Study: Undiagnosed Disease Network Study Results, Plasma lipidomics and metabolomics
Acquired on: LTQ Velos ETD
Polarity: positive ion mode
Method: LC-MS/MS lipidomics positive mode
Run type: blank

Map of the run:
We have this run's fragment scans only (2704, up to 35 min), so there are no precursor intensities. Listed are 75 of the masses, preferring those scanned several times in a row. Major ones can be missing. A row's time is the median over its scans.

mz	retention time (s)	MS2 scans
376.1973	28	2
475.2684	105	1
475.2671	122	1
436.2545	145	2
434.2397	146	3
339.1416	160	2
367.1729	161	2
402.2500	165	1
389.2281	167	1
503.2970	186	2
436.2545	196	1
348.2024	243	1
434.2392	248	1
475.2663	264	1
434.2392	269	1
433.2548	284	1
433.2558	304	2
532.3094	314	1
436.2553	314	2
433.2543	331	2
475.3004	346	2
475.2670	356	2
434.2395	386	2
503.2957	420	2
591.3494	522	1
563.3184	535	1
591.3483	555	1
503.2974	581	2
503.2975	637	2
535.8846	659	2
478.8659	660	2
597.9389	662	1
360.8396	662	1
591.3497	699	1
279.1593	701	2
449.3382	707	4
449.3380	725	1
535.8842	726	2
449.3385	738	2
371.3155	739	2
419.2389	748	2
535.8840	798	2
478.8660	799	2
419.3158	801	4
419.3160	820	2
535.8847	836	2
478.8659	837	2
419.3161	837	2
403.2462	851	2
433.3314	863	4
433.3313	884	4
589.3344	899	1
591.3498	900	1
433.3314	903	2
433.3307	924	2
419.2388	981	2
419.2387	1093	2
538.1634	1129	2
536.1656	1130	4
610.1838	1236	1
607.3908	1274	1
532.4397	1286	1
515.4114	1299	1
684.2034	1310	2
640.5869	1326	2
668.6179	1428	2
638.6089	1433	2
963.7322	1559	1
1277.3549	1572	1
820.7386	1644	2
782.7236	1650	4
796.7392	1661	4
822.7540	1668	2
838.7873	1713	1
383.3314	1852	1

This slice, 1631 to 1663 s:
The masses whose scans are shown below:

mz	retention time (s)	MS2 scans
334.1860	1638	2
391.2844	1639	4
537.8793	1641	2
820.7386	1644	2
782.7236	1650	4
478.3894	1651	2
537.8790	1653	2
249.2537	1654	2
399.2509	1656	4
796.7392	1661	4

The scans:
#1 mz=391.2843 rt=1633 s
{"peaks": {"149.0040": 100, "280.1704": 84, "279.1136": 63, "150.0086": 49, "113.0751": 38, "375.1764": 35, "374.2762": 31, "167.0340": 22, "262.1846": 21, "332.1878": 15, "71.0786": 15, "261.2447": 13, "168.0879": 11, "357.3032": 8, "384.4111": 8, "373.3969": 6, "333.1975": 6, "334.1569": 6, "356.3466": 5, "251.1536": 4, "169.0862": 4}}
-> Tentative composition C24H39O4+. Some main peaks are unassigned, so the spectrum may be mixed.

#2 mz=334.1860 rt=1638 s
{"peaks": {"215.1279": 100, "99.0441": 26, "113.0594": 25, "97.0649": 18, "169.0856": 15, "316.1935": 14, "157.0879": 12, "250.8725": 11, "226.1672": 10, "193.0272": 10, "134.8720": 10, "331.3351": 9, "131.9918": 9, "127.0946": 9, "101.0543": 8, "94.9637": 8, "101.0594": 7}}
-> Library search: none. Formula candidates: C15H28NO7+, score 0.45. Low-mass fragments fit 113.0594 C6H9O2+, 99.0441 C5H7O2+, 97.0649 C6H9O+.

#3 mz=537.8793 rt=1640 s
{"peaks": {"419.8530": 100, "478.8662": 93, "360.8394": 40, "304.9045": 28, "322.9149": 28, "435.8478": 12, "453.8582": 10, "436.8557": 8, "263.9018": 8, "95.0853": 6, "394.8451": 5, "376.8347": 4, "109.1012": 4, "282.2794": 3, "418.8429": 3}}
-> Likely inorganic or metal-containing ion. Estimated probability 0.80.

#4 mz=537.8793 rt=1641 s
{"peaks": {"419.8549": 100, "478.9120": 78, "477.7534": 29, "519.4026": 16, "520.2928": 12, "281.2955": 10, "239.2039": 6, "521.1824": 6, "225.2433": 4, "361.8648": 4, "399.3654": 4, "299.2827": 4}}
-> Likely inorganic or metal-containing ion. A better scan would help confirm this. Estimated probability 0.78.

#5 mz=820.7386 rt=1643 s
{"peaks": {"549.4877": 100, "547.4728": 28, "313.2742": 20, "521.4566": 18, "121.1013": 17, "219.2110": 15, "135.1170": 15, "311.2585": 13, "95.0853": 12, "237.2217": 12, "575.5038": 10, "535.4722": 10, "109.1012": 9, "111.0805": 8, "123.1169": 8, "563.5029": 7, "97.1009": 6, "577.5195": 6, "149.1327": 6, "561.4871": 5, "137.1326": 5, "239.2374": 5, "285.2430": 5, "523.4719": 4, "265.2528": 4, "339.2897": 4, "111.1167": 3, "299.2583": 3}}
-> Level 3: TG 48:2 | C51H94O6 | [M+NH4]+. Only the total of carbons and double bonds is known.
Peaks: m/z 95.0853 C7H11+ | m/z 97.1009 C7H13+ | m/z 109.1012 C8H13+ | m/z 111.0805 C7H11O+ | m/z 121.1013 C9H13+ | m/z 123.1169 C9H15+ | m/z 135.1170 C10H15+ | m/z 137.1326 C10H17+ | m/z 149.1327 C11H17+ | m/z 219.2110 C16H27+ | m/z 237.2217 C16H29O+ | m/z 239.2374 C16H31O+ | m/z 285.2430 C17H33O3+ | m/z 311.2585 C19H35O3+ | m/z 313.2742 C19H37O3+ | m/z 521.4566 C33H61O4+ | m/z 535.4722 C34H63O4+ | m/z 547.4728 C35H63O4+ | m/z 549.4877 C35H65O4+ | m/z 561.4871 C36H65O4+ | m/z 563.5029 C36H67O4+ | m/z 575.5038 C37H67O4+ | m/z 577.5195 C37H69O4+

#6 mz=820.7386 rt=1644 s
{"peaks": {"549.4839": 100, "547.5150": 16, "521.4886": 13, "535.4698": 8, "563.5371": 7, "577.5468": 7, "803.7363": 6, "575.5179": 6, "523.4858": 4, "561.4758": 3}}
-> Ion formula C51H98NO6+; adduct and structure open.

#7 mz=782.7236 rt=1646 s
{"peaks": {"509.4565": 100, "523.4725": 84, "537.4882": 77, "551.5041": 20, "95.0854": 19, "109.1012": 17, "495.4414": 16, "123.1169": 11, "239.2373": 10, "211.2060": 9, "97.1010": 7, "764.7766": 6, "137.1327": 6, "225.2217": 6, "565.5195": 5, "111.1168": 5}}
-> [M+NH4]+ of TG 45:0, C48H92O6 (rule-based lipid annotation).
Peaks: m/z 95.0854 C7H11+ | m/z 97.1010 C7H13+ | m/z 109.1012 C8H13+ | m/z 111.1168 C8H15+ | m/z 123.1169 C9H15+ | m/z 137.1327 C10H17+ | m/z 211.2060 C14H27O+ | m/z 225.2217 C15H29O+ | m/z 239.2373 C16H31O+ | m/z 495.4414 C31H59O4+ | m/z 509.4565 C32H61O4+ | m/z 523.4725 C33H63O4+ | m/z 537.4882 C34H65O4+ | m/z 551.5041 C35H67O4+ | m/z 565.5195 C36H69O4+

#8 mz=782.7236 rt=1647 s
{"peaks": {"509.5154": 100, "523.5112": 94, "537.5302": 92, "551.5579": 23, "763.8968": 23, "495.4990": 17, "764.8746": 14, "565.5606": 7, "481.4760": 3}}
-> Tentative composition C48H96NO6+.

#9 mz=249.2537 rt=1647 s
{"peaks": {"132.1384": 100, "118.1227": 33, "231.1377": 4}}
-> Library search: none. No formula scored well. Low-mass fragments fit 132.1384 C7H18NO+, 118.1227 C6H16NO+.

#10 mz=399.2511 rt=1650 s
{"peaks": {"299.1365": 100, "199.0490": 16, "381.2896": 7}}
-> Ion formula C18H40O7P+; adduct and structure open. A better scan would help confirm this. Some main peaks are unassigned, so the spectrum may be mixed.

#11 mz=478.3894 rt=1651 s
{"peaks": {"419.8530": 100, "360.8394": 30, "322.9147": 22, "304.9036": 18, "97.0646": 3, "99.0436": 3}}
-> Tentative composition C29H52NO4+. A better scan would help confirm this. Some main peaks are unassigned, so the spectrum may be mixed.

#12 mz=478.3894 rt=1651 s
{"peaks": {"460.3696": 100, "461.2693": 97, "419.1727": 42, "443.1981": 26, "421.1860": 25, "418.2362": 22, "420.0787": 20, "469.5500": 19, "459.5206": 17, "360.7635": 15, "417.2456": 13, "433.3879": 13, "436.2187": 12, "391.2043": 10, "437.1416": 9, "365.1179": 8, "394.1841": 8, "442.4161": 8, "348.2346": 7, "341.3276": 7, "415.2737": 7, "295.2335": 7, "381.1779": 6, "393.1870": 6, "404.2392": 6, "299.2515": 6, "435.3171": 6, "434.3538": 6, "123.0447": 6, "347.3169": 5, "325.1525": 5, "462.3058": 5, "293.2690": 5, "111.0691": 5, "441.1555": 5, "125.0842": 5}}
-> Tentative composition C29H52NO4+. A better scan would help confirm this.

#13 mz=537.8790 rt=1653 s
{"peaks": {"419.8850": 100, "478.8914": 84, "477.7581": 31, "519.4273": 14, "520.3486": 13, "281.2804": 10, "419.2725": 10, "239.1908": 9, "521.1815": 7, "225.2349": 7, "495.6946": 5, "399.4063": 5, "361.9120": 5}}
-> Likely inorganic or metal-containing ion. Estimated probability 0.80.

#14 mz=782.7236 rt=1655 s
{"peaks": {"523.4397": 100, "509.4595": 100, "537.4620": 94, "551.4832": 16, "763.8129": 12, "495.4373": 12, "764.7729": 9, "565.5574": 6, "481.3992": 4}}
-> Ion formula C48H96NO6+; adduct and structure open. Some main peaks are unassigned, so the spectrum may be mixed.

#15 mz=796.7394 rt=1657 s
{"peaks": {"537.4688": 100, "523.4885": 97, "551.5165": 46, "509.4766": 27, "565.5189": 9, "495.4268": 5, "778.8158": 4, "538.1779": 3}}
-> Tentative composition C49H98NO6+. A better scan would help confirm this.

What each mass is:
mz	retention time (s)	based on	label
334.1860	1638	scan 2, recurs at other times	unlabelled (perhaps background, or a peak's tail)
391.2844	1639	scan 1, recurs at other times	tentatively C24H39O4+ (the spectrum may be mixed) (perhaps background, or a peak's tail)
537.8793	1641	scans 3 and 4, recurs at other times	probably an inorganic or metal-containing ion (perhaps background, or a peak's tail)
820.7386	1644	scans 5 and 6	TG 48:2, C51H94O6 [M+NH4]+
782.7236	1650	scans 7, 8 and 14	TG 45:0, C48H92O6 [M+NH4]+
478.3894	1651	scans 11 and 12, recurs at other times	tentatively C29H52NO4+ (the spectrum may be mixed) (perhaps background, or a peak's tail)
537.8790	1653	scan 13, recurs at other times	probably an inorganic or metal-containing ion (perhaps background, or a peak's tail)
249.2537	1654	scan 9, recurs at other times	unlabelled (perhaps background, or a peak's tail)
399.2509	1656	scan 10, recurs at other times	probably C18H40O7P+ (the spectrum may be mixed) (perhaps background, or a peak's tail)
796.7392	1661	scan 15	tentatively C49H98NO6+